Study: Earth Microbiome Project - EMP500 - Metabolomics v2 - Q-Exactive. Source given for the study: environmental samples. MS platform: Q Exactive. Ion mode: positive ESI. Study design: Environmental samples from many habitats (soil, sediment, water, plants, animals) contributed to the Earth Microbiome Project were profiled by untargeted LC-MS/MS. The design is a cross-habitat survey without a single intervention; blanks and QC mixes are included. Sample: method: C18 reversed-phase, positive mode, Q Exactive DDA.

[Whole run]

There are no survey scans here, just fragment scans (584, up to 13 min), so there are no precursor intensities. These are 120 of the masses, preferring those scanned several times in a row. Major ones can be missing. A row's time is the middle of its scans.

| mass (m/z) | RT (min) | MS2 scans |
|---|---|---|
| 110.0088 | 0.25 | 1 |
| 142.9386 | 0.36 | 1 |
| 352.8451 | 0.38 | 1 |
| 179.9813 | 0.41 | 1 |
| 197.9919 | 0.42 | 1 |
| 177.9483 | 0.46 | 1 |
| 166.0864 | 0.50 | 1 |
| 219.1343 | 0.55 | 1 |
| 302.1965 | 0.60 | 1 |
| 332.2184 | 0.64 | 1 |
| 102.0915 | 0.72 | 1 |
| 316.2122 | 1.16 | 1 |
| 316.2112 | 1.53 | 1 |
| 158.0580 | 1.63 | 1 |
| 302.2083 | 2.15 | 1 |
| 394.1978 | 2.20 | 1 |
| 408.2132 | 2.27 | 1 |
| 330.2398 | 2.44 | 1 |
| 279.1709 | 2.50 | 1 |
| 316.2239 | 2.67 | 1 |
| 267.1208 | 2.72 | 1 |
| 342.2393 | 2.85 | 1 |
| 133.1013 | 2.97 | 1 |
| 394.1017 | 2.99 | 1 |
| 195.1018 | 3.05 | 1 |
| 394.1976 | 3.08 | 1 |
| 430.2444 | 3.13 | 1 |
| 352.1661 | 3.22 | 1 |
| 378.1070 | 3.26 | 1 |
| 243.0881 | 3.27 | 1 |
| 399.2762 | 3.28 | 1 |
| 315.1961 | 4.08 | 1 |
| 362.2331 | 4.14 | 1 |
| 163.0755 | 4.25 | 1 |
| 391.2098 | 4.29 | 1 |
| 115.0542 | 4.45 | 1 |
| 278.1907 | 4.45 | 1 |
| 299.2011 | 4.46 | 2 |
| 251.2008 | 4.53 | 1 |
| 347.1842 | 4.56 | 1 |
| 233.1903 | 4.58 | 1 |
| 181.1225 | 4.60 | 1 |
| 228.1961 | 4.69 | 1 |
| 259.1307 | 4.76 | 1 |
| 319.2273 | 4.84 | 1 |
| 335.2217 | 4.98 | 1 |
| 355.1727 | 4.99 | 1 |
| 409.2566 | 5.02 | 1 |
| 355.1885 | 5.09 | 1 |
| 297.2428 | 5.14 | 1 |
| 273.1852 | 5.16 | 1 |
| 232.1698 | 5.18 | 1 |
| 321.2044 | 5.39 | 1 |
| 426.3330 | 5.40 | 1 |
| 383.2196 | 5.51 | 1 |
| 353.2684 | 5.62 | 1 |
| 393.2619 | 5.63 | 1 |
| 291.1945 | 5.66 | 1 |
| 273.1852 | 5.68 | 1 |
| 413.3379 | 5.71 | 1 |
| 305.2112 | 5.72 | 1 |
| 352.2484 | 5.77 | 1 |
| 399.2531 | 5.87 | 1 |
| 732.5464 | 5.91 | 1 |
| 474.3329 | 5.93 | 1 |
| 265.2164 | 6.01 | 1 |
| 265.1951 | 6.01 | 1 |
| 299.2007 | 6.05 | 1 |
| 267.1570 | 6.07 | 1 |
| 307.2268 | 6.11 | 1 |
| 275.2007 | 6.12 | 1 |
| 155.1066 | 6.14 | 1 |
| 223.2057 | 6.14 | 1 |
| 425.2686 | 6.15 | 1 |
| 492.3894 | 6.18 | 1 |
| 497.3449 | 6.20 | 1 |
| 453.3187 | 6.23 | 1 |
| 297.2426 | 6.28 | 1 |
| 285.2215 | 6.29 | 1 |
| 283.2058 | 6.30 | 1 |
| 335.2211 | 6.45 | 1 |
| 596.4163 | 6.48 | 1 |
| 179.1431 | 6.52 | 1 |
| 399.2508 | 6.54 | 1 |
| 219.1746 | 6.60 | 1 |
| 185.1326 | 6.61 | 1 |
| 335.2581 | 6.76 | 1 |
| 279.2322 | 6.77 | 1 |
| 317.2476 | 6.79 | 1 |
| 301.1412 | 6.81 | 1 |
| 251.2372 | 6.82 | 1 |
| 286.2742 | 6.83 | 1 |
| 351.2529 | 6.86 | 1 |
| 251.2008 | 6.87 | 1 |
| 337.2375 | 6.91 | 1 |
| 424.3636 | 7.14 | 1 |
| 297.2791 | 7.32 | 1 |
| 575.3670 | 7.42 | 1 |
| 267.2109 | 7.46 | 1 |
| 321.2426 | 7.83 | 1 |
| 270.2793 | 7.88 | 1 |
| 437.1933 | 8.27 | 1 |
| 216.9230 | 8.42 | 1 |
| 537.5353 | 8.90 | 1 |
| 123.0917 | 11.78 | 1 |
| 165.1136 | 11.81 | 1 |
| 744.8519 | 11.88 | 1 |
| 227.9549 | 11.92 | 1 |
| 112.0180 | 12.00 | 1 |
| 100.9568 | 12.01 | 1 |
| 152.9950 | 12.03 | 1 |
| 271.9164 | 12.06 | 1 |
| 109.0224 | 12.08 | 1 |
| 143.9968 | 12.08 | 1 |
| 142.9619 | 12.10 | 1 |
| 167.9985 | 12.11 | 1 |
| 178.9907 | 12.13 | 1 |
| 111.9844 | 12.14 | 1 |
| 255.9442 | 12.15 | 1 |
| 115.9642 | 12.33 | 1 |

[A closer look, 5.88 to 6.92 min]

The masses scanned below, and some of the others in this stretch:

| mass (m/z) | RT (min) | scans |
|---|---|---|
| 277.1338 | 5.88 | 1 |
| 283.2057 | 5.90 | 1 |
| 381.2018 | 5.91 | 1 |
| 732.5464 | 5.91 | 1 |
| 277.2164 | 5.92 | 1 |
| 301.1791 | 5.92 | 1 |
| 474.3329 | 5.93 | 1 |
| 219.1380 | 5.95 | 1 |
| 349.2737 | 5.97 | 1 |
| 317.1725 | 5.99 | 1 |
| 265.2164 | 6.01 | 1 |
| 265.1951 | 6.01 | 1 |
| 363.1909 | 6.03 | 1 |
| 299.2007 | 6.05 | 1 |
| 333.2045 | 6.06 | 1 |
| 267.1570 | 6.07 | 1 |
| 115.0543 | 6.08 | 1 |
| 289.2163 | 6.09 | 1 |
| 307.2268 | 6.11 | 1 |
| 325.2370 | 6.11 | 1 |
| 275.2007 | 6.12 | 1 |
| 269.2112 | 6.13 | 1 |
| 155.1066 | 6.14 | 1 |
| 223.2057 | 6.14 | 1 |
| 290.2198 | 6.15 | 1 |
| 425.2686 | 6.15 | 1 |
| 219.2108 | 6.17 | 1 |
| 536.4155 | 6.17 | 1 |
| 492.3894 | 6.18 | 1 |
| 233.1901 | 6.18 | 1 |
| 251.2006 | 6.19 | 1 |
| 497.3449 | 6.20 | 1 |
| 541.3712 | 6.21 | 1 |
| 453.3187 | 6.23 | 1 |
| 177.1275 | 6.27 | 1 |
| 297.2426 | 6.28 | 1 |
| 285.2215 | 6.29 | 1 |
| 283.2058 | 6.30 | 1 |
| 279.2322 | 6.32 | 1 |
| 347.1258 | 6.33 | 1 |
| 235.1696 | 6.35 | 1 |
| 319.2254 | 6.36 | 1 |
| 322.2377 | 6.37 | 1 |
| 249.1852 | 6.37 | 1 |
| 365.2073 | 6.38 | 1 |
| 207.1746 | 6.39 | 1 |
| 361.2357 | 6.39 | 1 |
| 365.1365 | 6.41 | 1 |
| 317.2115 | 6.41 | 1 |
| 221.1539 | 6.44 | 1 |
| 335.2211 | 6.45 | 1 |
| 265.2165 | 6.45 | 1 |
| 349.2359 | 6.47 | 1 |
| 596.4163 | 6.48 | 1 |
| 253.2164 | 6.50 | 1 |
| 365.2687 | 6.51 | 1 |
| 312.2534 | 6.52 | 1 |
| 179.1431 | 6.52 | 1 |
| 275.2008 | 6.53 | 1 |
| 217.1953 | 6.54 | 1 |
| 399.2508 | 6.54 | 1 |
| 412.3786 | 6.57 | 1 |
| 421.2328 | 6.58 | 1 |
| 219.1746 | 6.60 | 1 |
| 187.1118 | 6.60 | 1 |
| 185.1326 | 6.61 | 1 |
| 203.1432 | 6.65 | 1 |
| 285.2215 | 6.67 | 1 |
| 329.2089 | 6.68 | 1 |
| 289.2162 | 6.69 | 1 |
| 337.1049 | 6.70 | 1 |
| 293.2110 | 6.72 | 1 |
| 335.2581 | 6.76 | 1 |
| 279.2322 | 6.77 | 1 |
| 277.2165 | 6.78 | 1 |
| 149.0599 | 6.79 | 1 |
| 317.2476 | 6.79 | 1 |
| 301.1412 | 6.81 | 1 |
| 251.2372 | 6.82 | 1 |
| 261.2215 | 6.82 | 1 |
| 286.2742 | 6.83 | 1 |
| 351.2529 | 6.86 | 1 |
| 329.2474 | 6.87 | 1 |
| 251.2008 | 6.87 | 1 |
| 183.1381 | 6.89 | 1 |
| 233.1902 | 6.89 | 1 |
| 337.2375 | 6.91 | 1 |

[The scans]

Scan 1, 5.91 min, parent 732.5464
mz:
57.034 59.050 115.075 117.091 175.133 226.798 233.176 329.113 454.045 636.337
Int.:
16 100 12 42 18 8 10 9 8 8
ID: Best structure, with high confidence: PPG (12), CC(O)COC(C)COC(C)COC(C)COC(C)COC(C)COC(C)COC(C)COC(C)COC(C)COC(C)COC(C)CO (C36H74O13, [M+NH4]+). Estimated probability 0.92.
Assigned peaks: 57.034: C3H5O+; 59.050: C3H7O+; 115.075: C6H11O2+; 117.091: C6H13O2+; 175.133: C9H19O3+; 233.176: C12H25O4+
Ranked candidates for C36H74O13 [M+NH4]+: PPG (12), CC(O)COC(C)COC(C)COC(C)COC(C)COC(C)COC(C)COC(C)COC(C)COC(C)COC(C)COC(C)CO (0.92); none of these (0.08)

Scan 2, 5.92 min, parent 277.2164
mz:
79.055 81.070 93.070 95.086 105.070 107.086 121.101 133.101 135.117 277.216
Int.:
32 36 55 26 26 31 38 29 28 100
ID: The ion is C18H29O2+. Estimated probability 1.00.
Assigned peaks: 79.055: C6H7+ (loss of C12H22O2); 81.070: C6H9+ (loss of C12H20O2); 93.070: C7H9+ (loss of C11H20O2); 95.086: C7H11+ (loss of C11H18O2); 105.070: C8H9+ (loss of C10H20O2); 107.086: C8H11+ (loss of C10H18O2); 121.101: C9H13+ (loss of C9H16O2); 133.101: C10H13+ (loss of C8H16O2); 135.117: C10H15+ (loss of C8H14O2); 277.216: precursor

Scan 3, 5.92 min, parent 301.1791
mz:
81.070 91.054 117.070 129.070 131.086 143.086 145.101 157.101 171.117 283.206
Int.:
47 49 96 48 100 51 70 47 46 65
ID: Ion formula probably C17H26NaO3+. Estimated probability 0.60.
Assigned peaks: 81.070: C6H9+; 91.054: C7H7+; 117.070: C9H9+ (loss of C8H17NaO3); 129.070: C10H9+; 131.086: C10H11+ (loss of C7H15NaO3); 143.086: C11H11+; 145.101: C11H13+ (loss of C6H13NaO3); 157.101: C12H13+; 171.117: C13H15+

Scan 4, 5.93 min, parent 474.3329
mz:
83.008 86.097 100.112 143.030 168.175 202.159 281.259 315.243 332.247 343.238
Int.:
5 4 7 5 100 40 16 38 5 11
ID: C27H44N3O4+; most likely C27H43N3O4 as [M+H]+. No structure assigned. Estimated probability 0.71. Likely class: Carboxylic acids and derivatives.
Assigned peaks: 86.097: C5H12N+; 100.112: C6H14N+; 168.175: C11H22N+; 202.159: C14H20N+; 281.259: C17H33N2O+ (loss of C10H11NO3); 315.243: C20H31N2O+ (loss of C7H13NO3); 343.238: C21H31N2O2+ (loss of C6H13NO2)

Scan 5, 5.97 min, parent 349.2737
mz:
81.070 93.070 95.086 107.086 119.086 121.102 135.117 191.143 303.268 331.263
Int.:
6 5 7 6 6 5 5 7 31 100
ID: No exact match. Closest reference: Prostaglandin A1, CCCCCC(O)C=CC1C=CC(=O)C1CCCCCCC(=O)O ([M+H-H2O]+ 319.2268), shifted by +30.0470 (+C2H6). That gives C22H37O3+. The link is tentative.
Assigned peaks: 81.070: C6H9+; 93.070: C7H9+; 95.086: C7H11+; 107.086: C8H11+; 119.086: C9H11+; 121.102: C9H13+; 135.117: C10H15+; 191.143: C13H19O+ (loss of C9H18O2); 303.268: C21H35O+ (loss of CH2O2); 331.263: C22H35O2+ (loss of H2O)

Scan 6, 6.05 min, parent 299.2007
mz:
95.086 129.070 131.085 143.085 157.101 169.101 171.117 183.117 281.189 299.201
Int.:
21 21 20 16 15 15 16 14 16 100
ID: The ion is C20H27O2+. Estimated probability 1.00.
Assigned peaks: 95.086: C7H11+; 129.070: C10H9+ (loss of C10H18O2); 131.085: C10H11+ (loss of C10H16O2); 143.085: C11H11+ (loss of C9H16O2); 157.101: C12H13+ (loss of C8H14O2); 169.101: C13H13+ (loss of C7H14O2); 171.117: C13H15+ (loss of C7H12O2); 183.117: C14H15+ (loss of C6H12O2); 299.201: precursor

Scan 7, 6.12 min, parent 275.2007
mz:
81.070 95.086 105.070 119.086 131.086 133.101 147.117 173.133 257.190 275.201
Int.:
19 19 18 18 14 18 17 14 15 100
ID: The ion is C18H27O2+. Estimated probability 1.00.
Assigned peaks: 81.070: C6H9+ (loss of C12H18O2); 95.086: C7H11+ (loss of C11H16O2); 105.070: C8H9+ (loss of C10H18O2); 119.086: C9H11+ (loss of C9H16O2); 131.086: C10H11+ (loss of C8H16O2); 133.101: C10H13+ (loss of C8H14O2); 147.117: C11H15+ (loss of C7H12O2); 173.133: C13H17+ (loss of C5H10O2); 257.190: C18H25O+ (loss of H2O); 275.201: precursor

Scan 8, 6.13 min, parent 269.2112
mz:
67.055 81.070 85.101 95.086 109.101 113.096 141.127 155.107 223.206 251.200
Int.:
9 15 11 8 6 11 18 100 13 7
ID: The ion is C16H29O3+. Estimated probability 0.99.
Assigned peaks: 67.055: C5H7+; 81.070: C6H9+ (loss of C10H20O3); 85.101: C6H13+ (loss of C10H16O3); 95.086: C7H11+ (loss of C9H18O3); 109.101: C8H13+ (loss of C8H16O3); 113.096: C7H13O+ (loss of C9H16O2); 141.127: C9H17O+ (loss of C7H12O2); 155.107: C9H15O2+ (loss of C7H14O); 223.206: C15H27O+ (loss of CH2O2); 251.200: C16H27O2+ (loss of H2O)

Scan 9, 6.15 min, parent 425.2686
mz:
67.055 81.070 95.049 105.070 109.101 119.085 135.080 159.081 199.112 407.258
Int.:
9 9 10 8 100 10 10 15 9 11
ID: The ion is C27H37O4+. Estimated probability 1.00.
Assigned peaks: 67.055: C5H7+; 81.070: C6H9+; 95.049: C6H7O+; 105.070: C8H9+; 109.101: C8H13+; 119.085: C9H11+; 135.080: C9H11O+; 159.081: C11H11O+; 199.112: C14H15O+; 407.258: C27H35O3+ (loss of H2O)

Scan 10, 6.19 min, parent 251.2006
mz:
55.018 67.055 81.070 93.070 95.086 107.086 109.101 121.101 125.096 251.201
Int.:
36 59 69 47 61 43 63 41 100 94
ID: The ion is C16H27O2+. Estimated probability 1.00.
Assigned peaks: 55.018: C3H3O+ (loss of C13H24O); 67.055: C5H7+ (loss of C11H20O2); 81.070: C6H9+ (loss of C10H18O2); 93.070: C7H9+ (loss of C9H18O2); 95.086: C7H11+ (loss of C9H16O2); 107.086: C8H11+ (loss of C8H16O2); 109.101: C8H13+ (loss of C8H14O2); 121.101: C9H13+ (loss of C7H14O2); 125.096: C8H13O+ (loss of C8H14O); 251.201: precursor

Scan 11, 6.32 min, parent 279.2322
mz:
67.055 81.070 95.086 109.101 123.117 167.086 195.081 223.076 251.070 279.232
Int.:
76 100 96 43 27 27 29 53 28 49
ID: The ion is C18H31O2+. Estimated probability 1.00.
Assigned peaks: 67.055: C5H7+; 81.070: C6H9+ (loss of C12H22O2); 95.086: C7H11+ (loss of C11H20O2); 109.101: C8H13+ (loss of C10H18O2); 123.117: C9H15+ (loss of C9H16O2); 279.232: precursor

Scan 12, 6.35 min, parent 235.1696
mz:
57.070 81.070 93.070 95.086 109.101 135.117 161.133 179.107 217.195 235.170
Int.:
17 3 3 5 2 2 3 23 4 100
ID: [M+H]+ of C15H22O2, probably 3,5-Ditert-butyl-4-hydroxybenzaldehyde, CC(C)(C)c1cc(C=O)cc(C(C)(C)C)c1O. Estimated probability 0.80.
Assigned peaks: 57.070: C4H9+ from *C(C)(C)C; 81.070: C6H9+ (loss of C9H14O2); 93.070: C7H9+ (loss of C8H14O2); 95.086: C7H11+ (loss of C8H12O2); 109.101: C8H13+ (loss of C7H10O2); 135.117: C10H15+ (loss of C5H8O2); 161.133: C12H17+ (loss of C3H6O2); 179.107: C11H15O2+ from *c1cc(C=O)cc(C(C)(C)C)c1O; 235.170: precursor
Ranked candidates for C15H22O2 [M+H]+: 3,5-Ditert-butyl-4-hydroxybenzaldehyde, CC(C)(C)c1cc(C=O)cc(C(C)(C)C)c1O (0.80); 3,5-Di-tert-butylsalicylaldehyde, CC(C)(C)c1cc(C=O)c(O)c(C(C)(C)C)c1 (0.06); none of these (0.14)

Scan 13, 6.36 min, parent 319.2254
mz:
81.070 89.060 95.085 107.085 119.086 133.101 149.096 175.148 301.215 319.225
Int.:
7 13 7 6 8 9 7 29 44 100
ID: C18H32NaO3+; most likely C18H32O3 as [M+Na]+. No structure assigned. A better scan would help confirm this. Estimated probability 0.77.
Assigned peaks: 81.070: C6H9+; 95.085: C7H11+; 107.085: C8H11+; 119.086: C9H11+; 133.101: C10H13+; 149.096: C10H13O+; 175.148: C13H19+; 301.215: C18H30NaO2+ (loss of H2O); 319.225: precursor

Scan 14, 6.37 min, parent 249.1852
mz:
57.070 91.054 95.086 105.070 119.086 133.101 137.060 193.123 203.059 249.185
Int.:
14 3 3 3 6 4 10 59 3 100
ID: [M+H]+ of C16H24O2, probably 3',5'-Bis(tert-butyl)-4'-hydroxyacetophenone, CC(=O)c1cc(C(C)(C)C)c(O)c(C(C)(C)C)c1. Estimated probability 0.73.
Assigned peaks: 57.070: C4H9+ from *C(C)(C)C; 91.054: C7H7+ (loss of C9H18O2); 95.086: C7H11+ (loss of C9H14O2); 105.070: C8H9+ (loss of C8H16O2); 119.086: C9H11+ (loss of C7H14O2); 133.101: C10H13+ (loss of C6H12O2); 137.060: C8H9O2+ (loss of C8H16); 193.123: C12H17O2+ from *c1cc(C(C)=O)cc(C(C)(C)C)c1O; 249.185: precursor
Ranked candidates for C16H24O2 [M+H]+: 3',5'-Bis(tert-butyl)-4'-hydroxyacetophenone, CC(=O)c1cc(C(C)(C)C)c(O)c(C(C)(C)C)c1 (0.73); 1-(3,5-ditert-butyl-2-hydroxyphenyl)ethanone, CC(=O)c1cc(C(C)(C)C)cc(C(C)(C)C)c1O (0.03); 7-tert-butyl-2,2,8-trimethyl-3,4-dihydrochromen-6-ol, Cc1c2c(cc(O)c1C(C)(C)C)CCC(C)(C)O2 (0.03); none of these (0.21)

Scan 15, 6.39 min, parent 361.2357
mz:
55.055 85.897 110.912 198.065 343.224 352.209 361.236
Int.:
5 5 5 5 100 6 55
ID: Ion formula probably C20H34NaO4+. Estimated probability 0.89.
Assigned peaks: 55.055: C4H7+; 343.224: C20H32NaO3+ (loss of H2O); 361.236: precursor

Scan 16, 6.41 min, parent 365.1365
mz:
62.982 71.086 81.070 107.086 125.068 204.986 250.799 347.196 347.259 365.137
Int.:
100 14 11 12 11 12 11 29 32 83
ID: Ion formula probably C20H22NaO5+. A better scan would help confirm this.

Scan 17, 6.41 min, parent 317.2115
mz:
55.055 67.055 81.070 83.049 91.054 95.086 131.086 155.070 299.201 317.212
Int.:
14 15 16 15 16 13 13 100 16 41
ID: The ion is C20H29O3+. Estimated probability 0.99.
Assigned peaks: 55.055: C4H7+; 67.055: C5H7+; 81.070: C6H9+; 83.049: C5H7O+; 91.054: C7H7+; 95.086: C7H11+; 131.086: C10H11+ (loss of C10H18O3); 155.070: C8H11O3+ (loss of C12H18); 299.201: C20H27O2+ (loss of H2O); 317.212: precursor

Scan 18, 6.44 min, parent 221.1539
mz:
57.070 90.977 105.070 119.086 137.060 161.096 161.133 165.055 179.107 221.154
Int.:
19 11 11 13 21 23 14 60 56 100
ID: C14H21O2+; most likely C14H20O2 as [M+H]+. No structure assigned. Estimated probability 0.70.
Assigned peaks: 57.070: C4H9+ (loss of C10H12O2); 105.070: C8H9+ (loss of C6H12O2); 119.086: C9H11+ (loss of C5H10O2); 137.060: C8H9O2+ (loss of C6H12); 161.096: C11H13O+ (loss of C3H8O); 161.133: C12H17+ (loss of C2H4O2); 179.107: C11H15O2+ (loss of C3H6); 221.154: precursor

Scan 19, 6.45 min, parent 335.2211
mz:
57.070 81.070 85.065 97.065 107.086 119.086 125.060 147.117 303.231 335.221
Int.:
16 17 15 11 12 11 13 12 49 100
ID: Ion formula probably C20H31O4+. Estimated probability 0.77.
Assigned peaks: 57.070: C4H9+; 81.070: C6H9+; 85.065: C5H9O+; 97.065: C6H9O+; 107.086: C8H11+; 119.086: C9H11+; 125.060: C7H9O2+; 147.117: C11H15+ (loss of C9H16O4); 335.221: precursor

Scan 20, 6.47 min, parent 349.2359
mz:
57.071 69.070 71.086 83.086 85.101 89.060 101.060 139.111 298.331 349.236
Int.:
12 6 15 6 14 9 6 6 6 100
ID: Ion formula probably C19H34NaO4+. A better scan would help confirm this. Estimated probability 0.69.
Assigned peaks: 57.071: C4H9+; 69.070: C5H9+; 71.086: C5H11+; 83.086: C6H11+; 85.101: C6H13+; 101.060: C5H9O2+; 139.111: C9H15O+; 349.236: precursor

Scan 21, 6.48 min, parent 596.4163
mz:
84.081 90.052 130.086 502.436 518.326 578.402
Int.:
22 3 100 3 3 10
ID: Ion formula probably C33H58NO8+. Estimated probability 0.59.
Assigned peaks: 84.081: C5H10N+; 130.086: C6H12NO2+
Ranked candidates for C33H57NO8 [M+H]+: COC1C(C)CCC(CC(C)C(OC(=O)C2CCCCN2C(=O)C(=O)C2(O)OC(C(C)C)C(C)CC2C)C(C)C)C1O (0.42); none of these (0.58)

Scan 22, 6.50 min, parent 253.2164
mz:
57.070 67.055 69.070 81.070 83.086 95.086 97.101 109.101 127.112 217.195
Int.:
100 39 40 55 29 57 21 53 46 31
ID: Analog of FA 18:1; mass difference -30.0470, -C2H6. So [M+H]+ of C16H28O2. Treat the relationship as a lead only.
Assigned peaks: 57.070: C4H9+ (loss of C12H20O2); 67.055: C5H7+ (loss of C11H22O2); 69.070: C5H9+ (loss of C11H20O2); 81.070: C6H9+ (loss of C10H20O2); 83.086: C6H11+ (loss of C10H18O2); 95.086: C7H11+ (loss of C9H18O2); 97.101: C7H13+ (loss of C9H16O2); 109.101: C8H13+ (loss of C8H16O2); 127.112: C8H15O+ (loss of C8H14O); 217.195: C16H25+ (loss of 2 H2O)

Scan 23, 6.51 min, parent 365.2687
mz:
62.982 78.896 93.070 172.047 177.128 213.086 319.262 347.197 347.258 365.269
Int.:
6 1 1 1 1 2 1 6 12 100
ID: The ion is C22H37O4+.

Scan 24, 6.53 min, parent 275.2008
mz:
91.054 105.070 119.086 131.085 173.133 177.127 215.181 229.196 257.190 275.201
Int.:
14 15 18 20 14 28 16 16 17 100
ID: The ion is C18H27O2+. Estimated probability 1.00.
Assigned peaks: 91.054: C7H7+ (loss of C11H20O2); 105.070: C8H9+ (loss of C10H18O2); 119.086: C9H11+ (loss of C9H16O2); 131.085: C10H11+ (loss of C8H16O2); 173.133: C13H17+ (loss of C5H10O2); 177.127: C12H17O+ (loss of C6H10O); 215.181: C16H23+ (loss of C2H4O2); 229.196: C17H25+ (loss of CH2O2); 257.190: C18H25O+ (loss of H2O); 275.201: precursor

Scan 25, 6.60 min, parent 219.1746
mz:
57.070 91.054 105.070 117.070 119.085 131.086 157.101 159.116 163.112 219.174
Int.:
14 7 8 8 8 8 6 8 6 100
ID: The ion is C15H23O+. Estimated probability 1.00.
Assigned peaks: 57.070: C4H9+ (loss of C11H14O); 91.054: C7H7+ (loss of C8H16O); 105.070: C8H9+ (loss of C7H14O); 117.070: C9H9+ (loss of C6H14O); 119.085: C9H11+ (loss of C6H12O); 131.086: C10H11+ (loss of C5H12O); 157.101: C12H13+; 159.116: C12H15+ (loss of C3H8O); 163.112: C11H15O+ (loss of C4H8); 219.174: precursor
Ranked candidates: 3,5-Di-tert-butyl-4-hydroxybenzyl alcohol, CC(C)(C)c1cc(CO)cc(C(C)(C)C)c1O as [M+H-H2O]+ (0.20); 3,5-Di-tert-butylbenzaldehyde, CC(C)(C)c1cc(C=O)cc(C(C)(C)C)c1 as [M+H]+ (0.03); none of these (0.77)

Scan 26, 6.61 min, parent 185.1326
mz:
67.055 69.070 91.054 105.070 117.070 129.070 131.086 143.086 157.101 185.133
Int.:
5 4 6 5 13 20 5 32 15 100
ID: The ion is C14H17+. Estimated probability 1.00.
Assigned peaks: 67.055: C5H7+ (loss of C9H10); 69.070: C5H9+ (loss of C9H8); 91.054: C7H7+ (loss of C7H10); 105.070: C8H9+ (loss of C6H8); 117.070: C9H9+ (loss of C5H8); 129.070: C10H9+ (loss of C4H8); 131.086: C10H11+ (loss of C4H6); 143.086: C11H11+ (loss of C3H6); 157.101: C12H13+ (loss of C2H4); 185.133: precursor

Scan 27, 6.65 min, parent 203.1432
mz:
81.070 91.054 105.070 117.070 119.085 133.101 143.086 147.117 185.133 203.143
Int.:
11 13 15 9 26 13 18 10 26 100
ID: The ion is C14H19O+. Estimated probability 1.00.
Assigned peaks: 81.070: C6H9+ (loss of C8H10O); 91.054: C7H7+ (loss of C7H12O); 105.070: C8H9+ (loss of C6H10O); 117.070: C9H9+ (loss of C5H10O); 119.085: C9H11+ (loss of C5H8O); 133.101: C10H13+ (loss of C4H6O); 143.086: C11H11+ (loss of C3H8O); 147.117: C11H15+ (loss of C3H4O); 185.133: C14H17+ (loss of H2O); 203.143: precursor

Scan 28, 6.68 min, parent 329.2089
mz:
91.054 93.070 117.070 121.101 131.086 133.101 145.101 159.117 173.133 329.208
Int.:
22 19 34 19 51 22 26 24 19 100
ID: C19H30NaO3+; most likely C19H30O3 as [M+Na]+. No structure assigned. Estimated probability 0.71.
Assigned peaks: 91.054: C7H7+; 93.070: C7H9+; 117.070: C9H9+; 121.101: C9H13+; 131.086: C10H11+ (loss of C9H19NaO3); 133.101: C10H13+ (loss of C9H17NaO3); 145.101: C11H13+ (loss of C8H17NaO3); 159.117: C12H15+ (loss of C7H15NaO3); 173.133: C13H17+ (loss of C6H13NaO3); 329.208: precursor
Ranked candidates for C19H30O3 [M+Na]+: CC12CC(O)C3C(CCC4CC(O)CCC43C)C1CCC2=O (0.11); 3beta,7alpha-dihydroxy-5alpha-androstan-17-one, CC12CCC3C(C(O)CC4CC(O)CCC43C)C1CCC2=O (0.11); none of these (0.78)

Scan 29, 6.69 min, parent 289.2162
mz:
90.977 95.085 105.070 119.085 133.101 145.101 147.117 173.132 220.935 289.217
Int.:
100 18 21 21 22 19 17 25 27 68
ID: The ion is C19H29O2+. Estimated probability 1.00.
Assigned peaks: 95.085: C7H11+ (loss of C12H18O2); 105.070: C8H9+ (loss of C11H20O2); 119.085: C9H11+ (loss of C10H18O2); 133.101: C10H13+ (loss of C9H16O2); 145.101: C11H13+ (loss of C8H16O2); 147.117: C11H15+ (loss of C8H14O2); 173.132: C13H17+ (loss of C6H12O2); 289.217: precursor

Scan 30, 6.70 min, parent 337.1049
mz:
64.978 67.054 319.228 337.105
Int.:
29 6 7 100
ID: Ion formula probably C18H18NaO5+. A better scan would help confirm this.

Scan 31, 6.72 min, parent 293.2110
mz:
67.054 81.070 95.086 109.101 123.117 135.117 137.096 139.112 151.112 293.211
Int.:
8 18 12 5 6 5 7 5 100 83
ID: Ion formula probably C18H29O3+. Estimated probability 0.75.
Assigned peaks: 67.054: C5H7+; 81.070: C6H9+; 95.086: C7H11+ (loss of C11H18O3); 109.101: C8H13+ (loss of C10H16O3); 123.117: C9H15+ (loss of C9H14O3); 135.117: C10H15+ (loss of C8H14O3); 137.096: C9H13O+ (loss of C9H16O2); 139.112: C9H15O+ (loss of C9H14O2); 151.112: C10H15O+ (loss of C8H14O2); 293.211: precursor

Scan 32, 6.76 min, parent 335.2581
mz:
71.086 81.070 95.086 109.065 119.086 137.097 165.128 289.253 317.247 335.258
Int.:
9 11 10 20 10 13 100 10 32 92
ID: C21H35O3+; most likely C21H34O3 as [M+H]+. No structure assigned. Estimated probability 0.80.
Assigned peaks: 71.086: C5H11+; 81.070: C6H9+; 95.086: C7H11+; 109.065: C7H9O+; 119.086: C9H11+; 137.097: C9H13O+ (loss of C12H22O2); 165.128: C11H17O+ (loss of C10H18O2); 289.253: C20H33O+ (loss of CH2O2); 335.258: precursor

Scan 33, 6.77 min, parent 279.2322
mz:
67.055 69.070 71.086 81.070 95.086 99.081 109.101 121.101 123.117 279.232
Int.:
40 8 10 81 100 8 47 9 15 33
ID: The ion is C18H31O2+. Estimated probability 1.00.
Assigned peaks: 67.055: C5H7+; 69.070: C5H9+; 71.086: C5H11+; 81.070: C6H9+ (loss of C12H22O2); 95.086: C7H11+ (loss of C11H20O2); 99.081: C6H11O+ (loss of C12H20O); 109.101: C8H13+ (loss of C10H18O2); 121.101: C9H13+ (loss of C9H18O2); 123.117: C9H15+ (loss of C9H16O2); 279.232: precursor

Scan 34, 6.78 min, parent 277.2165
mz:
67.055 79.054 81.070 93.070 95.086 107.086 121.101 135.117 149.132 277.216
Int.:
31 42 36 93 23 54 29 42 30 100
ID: The ion is C18H29O2+. Estimated probability 1.00.
Assigned peaks: 67.055: C5H7+; 79.054: C6H7+ (loss of C12H22O2); 81.070: C6H9+ (loss of C12H20O2); 93.070: C7H9+ (loss of C11H20O2); 95.086: C7H11+ (loss of C11H18O2); 107.086: C8H11+ (loss of C10H18O2); 121.101: C9H13+ (loss of C9H16O2); 135.117: C10H15+ (loss of C8H14O2); 149.132: C11H17+ (loss of C7H12O2); 277.216: precursor

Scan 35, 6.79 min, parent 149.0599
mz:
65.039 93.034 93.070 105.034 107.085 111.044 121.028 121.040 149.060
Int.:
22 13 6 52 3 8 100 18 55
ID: The ion is C9H9O2+. Estimated probability 1.00.
Assigned peaks: 65.039: C5H5+ (loss of C4H4O2); 93.034: C6H5O+ (loss of C3H4O); 93.070: C7H9+ (loss of C2O2); 105.034: C7H5O+ (loss of C2H4O); 111.044: C6H7O2+ (loss of C3H2); 121.028: C7H5O2+ (loss of C2H4); 149.060: precursor

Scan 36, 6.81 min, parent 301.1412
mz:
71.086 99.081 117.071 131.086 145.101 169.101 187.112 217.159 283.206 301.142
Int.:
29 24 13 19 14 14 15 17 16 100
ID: Ion formula probably C16H22NaO4+. Estimated probability 0.56.
Assigned peaks: 71.086: C5H11+; 99.081: C6H11O+; 117.071: C9H9+ (loss of C7H13NaO4); 131.086: C10H11+ (loss of C6H11NaO4); 145.101: C11H13+ (loss of C5H9NaO4); 169.101: C13H13+; 187.112: C13H15O+ (loss of C3H7NaO3); 217.159: C15H21O+ (loss of CHNaO3); 301.142: precursor

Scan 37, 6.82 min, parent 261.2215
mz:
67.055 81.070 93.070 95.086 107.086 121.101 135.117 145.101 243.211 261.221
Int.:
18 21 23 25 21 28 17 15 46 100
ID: Tentatively the lipid FA 18:3 (C18H30O2, [M+H-H2O]+). Estimated probability 0.53.
Assigned peaks: 67.055: C5H7+ (loss of C13H22O); 81.070: C6H9+ (loss of C12H20O); 93.070: C7H9+ (loss of C11H20O); 95.086: C7H11+ (loss of C11H18O); 107.086: C8H11+ (loss of C10H18O); 121.101: C9H13+ (loss of C9H16O); 135.117: C10H15+ (loss of C8H14O); 145.101: C11H13+ (loss of C7H16O); 243.211: C18H27+ (loss of H2O); 261.221: precursor

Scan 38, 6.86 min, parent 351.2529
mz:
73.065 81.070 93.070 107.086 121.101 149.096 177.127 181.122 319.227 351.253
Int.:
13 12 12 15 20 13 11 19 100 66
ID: Ion formula probably C21H35O4+. A better scan would help confirm this. Estimated probability 0.87.
Assigned peaks: 73.065: C4H9O+; 81.070: C6H9+; 93.070: C7H9+; 107.086: C8H11+; 121.101: C9H13+; 149.096: C10H13O+; 177.127: C12H17O+ (loss of C9H18O3); 181.122: C11H17O2+ (loss of C10H18O2); 319.227: C20H31O3+ (loss of CH4O); 351.253: precursor

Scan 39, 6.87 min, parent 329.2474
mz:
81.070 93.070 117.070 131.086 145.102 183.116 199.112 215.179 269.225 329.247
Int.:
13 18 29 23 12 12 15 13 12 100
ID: Likely the lipid FA 22:5;O (C22H34O3, [M+H-H2O]+). Estimated probability 0.80.
Assigned peaks: 81.070: C6H9+; 93.070: C7H9+; 117.070: C9H9+; 131.086: C10H11+ (loss of C12H22O2); 145.102: C11H13+ (loss of C11H20O2); 183.116: C14H15+ (loss of C8H18O2); 199.112: C14H15O+ (loss of C8H18O); 215.179: C16H23+ (loss of C6H10O2); 329.247: precursor

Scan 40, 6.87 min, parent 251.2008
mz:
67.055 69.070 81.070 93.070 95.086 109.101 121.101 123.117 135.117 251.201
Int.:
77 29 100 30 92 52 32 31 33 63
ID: The ion is C16H27O2+. Estimated probability 1.00. Likely class: Fatty Acyls.
Assigned peaks: 67.055: C5H7+ (loss of C11H20O2); 69.070: C5H9+ (loss of C11H18O2); 81.070: C6H9+ (loss of C10H18O2); 93.070: C7H9+ (loss of C9H18O2); 95.086: C7H11+ (loss of C9H16O2); 109.101: C8H13+ (loss of C8H14O2); 121.101: C9H13+ (loss of C7H14O2); 123.117: C9H15+ (loss of C7H12O2); 135.117: C10H15+ (loss of C6H12O2); 251.201: precursor

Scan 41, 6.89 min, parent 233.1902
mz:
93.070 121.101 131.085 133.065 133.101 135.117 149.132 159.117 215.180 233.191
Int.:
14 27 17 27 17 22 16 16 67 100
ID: The ion is C16H25O+. Estimated probability 1.00.
Assigned peaks: 93.070: C7H9+ (loss of C9H16O); 121.101: C9H13+ (loss of C7H12O); 131.085: C10H11+ (loss of C6H14O); 133.065: C9H9O+ (loss of C7H16); 133.101: C10H13+ (loss of C6H12O); 135.117: C10H15+ (loss of C6H10O); 149.132: C11H17+ (loss of C5H8O); 159.117: C12H15+ (loss of C4H10O); 215.180: C16H23+ (loss of H2O); 233.191: precursor

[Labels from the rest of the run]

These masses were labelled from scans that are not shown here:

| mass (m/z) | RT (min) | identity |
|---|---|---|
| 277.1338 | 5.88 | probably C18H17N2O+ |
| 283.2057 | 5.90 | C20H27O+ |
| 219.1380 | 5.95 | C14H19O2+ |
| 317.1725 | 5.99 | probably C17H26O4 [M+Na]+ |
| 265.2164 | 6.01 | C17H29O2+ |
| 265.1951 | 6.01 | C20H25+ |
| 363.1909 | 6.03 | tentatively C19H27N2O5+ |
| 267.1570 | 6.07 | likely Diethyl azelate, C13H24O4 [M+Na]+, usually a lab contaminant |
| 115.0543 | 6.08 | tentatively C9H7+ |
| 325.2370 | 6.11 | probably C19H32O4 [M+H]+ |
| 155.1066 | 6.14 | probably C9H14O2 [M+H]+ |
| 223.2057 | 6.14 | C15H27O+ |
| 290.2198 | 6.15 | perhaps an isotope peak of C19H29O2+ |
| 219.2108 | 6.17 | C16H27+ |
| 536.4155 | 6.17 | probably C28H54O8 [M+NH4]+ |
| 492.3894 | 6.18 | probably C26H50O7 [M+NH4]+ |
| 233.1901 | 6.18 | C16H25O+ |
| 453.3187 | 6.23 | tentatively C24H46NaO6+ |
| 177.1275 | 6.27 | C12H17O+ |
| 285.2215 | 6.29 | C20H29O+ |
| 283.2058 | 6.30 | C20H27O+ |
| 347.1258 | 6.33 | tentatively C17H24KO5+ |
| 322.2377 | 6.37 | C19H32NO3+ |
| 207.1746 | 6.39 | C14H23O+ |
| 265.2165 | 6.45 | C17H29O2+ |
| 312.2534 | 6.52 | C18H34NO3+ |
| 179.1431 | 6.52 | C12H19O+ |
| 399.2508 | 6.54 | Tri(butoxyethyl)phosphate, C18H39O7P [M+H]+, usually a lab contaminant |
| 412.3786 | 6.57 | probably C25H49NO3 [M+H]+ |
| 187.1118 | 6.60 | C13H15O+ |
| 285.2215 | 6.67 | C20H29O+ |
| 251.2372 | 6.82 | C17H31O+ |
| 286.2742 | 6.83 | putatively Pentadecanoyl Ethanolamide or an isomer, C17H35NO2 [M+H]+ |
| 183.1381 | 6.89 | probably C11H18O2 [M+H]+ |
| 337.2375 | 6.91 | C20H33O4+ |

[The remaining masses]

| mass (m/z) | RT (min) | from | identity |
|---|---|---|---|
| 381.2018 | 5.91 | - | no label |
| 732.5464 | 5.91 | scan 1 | PPG (12), C36H74O13 [M+NH4]+, usually a lab contaminant |
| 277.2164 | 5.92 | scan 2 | C18H29O2+ |
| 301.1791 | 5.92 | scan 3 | tentatively C17H26NaO3+ |
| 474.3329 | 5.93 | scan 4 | probably C27H43N3O4 [M+H]+ |
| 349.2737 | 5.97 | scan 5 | C22H37O3+ |
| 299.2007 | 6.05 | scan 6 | C20H27O2+ |
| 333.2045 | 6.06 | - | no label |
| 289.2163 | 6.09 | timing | probably [M+H-2H2O]+ of the molecule that gives 325.2370 (C19H32O4) |
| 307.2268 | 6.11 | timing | probably [M+H-H2O]+ of the molecule that gives 325.2370 (C19H32O4) |
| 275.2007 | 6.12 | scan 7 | C18H27O2+ |
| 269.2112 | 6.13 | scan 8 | C16H29O3+ |
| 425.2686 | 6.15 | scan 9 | C27H37O4+ |
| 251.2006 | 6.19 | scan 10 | C16H27O2+ |
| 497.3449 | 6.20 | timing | probably [M+Na]+ of the molecule that gives 492.3894 (C26H50O7) |
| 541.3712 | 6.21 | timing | probably [M+Na]+ of the molecule that gives 536.4155 (C28H54O8) |
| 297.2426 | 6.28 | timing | probably [M+H]+ of the molecule that gives 319.2254 (C18H32O3) |
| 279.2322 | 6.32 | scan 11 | C18H31O2+ |
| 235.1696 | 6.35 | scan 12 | likely 3,5-Ditert-butyl-4-hydroxybenzaldehyde, C15H22O2 [M+H]+, usually a lab contaminant |
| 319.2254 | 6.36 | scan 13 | probably C18H32O3 [M+Na]+ |
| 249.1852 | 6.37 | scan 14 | likely 3',5'-Bis(tert-butyl)-4'-hydroxyacetophenone, C16H24O2 [M+H]+, usually a lab contaminant |
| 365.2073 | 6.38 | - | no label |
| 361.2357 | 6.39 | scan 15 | tentatively C20H34NaO4+ |
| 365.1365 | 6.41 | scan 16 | tentatively C20H22NaO5+ |
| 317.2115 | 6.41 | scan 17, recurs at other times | C20H29O3+ (perhaps background, or a peak's tail) |
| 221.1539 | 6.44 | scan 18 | probably C14H20O2 [M+H]+ |
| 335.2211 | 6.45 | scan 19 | tentatively C20H31O4+ |
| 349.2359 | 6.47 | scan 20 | tentatively C19H34NaO4+ |
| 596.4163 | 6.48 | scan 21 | tentatively C33H58NO8+ |
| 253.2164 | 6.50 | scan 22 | probably C16H28O2 [M+H]+ |
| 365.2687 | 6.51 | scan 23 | probably C22H37O4+ |
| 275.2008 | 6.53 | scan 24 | C18H27O2+ |
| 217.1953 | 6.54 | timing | probably [M+H-2H2O]+ of the molecule that gives 253.2164 (C16H28O2) |
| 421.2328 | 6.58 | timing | probably [M+Na]+ of the molecule that gives 399.2508 (Tri(butoxyethyl)phosphate), usually a lab contaminant |
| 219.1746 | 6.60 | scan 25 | C15H23O+ |
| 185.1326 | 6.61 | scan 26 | C14H17+ |
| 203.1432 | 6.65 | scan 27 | C14H19O+ |
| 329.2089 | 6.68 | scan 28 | probably C19H30O3 [M+Na]+ |
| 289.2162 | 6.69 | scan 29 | C19H29O2+ |
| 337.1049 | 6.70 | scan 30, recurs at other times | tentatively C18H18NaO5+ (perhaps background, or a peak's tail) |
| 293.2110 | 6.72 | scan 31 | tentatively C18H29O3+ |
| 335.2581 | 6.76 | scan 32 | probably C21H34O3 [M+H]+ |
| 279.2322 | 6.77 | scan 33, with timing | probably [M+H]+ of the molecule that gives 261.2215 (tentatively FA 18:3) |
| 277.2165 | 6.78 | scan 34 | C18H29O2+ |
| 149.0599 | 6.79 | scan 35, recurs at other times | C9H9O2+ (perhaps background, or a peak's tail) |
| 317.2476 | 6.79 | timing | probably [M+H-H2O]+ of the molecule that gives 335.2581 (C21H34O3) |
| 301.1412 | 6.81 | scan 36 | tentatively C16H22NaO4+ |
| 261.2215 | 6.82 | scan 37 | tentatively FA 18:3, C18H30O2 [M+H-H2O]+ |
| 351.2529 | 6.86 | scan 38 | tentatively C21H35O4+ |
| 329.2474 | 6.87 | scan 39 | likely FA 22:5;O, C22H34O3 [M+H-H2O]+ |
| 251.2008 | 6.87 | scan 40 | C16H27O2+ |
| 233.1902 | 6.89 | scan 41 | C16H25O+ |

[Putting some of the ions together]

- At 6.11 min, 3 masses probably come from one molecule, C19H32O4: 325.2370 [M+H]+, 307.2268 [M+H-H2O]+ and 289.2163 [M+H-2H2O]+.
- At 6.17 min, 2 masses probably come from one molecule, C28H54O8: 536.4155 [M+NH4]+ and 541.3712 [M+Na]+.
- At 6.18 min, 2 masses probably come from one molecule, C26H50O7: 492.3894 [M+NH4]+ and 497.3449 [M+Na]+.
- At 6.36 min, 2 masses probably come from one molecule, C18H32O3: 319.2254 [M+Na]+ and 297.2426 [M+H]+.
- At 6.50 min, 2 masses probably come from one molecule, C16H28O2: 253.2164 [M+H]+ and 217.1953 [M+H-2H2O]+.
- At 6.54 min, 2 masses probably come from one molecule, Tri(butoxyethyl)phosphate (C18H39O7P), usually a lab contaminant: 399.2508 [M+H]+ and 421.2328 [M+Na]+.
- At 6.76 min, 2 masses probably come from one molecule, C21H34O3: 335.2581 [M+H]+ and 317.2476 [M+H-H2O]+.
- At 6.82 min, 2 masses probably come from one molecule, tentatively FA 18:3 (C18H30O2): 261.2215 [M+H-H2O]+ and 279.2322 [M+H]+.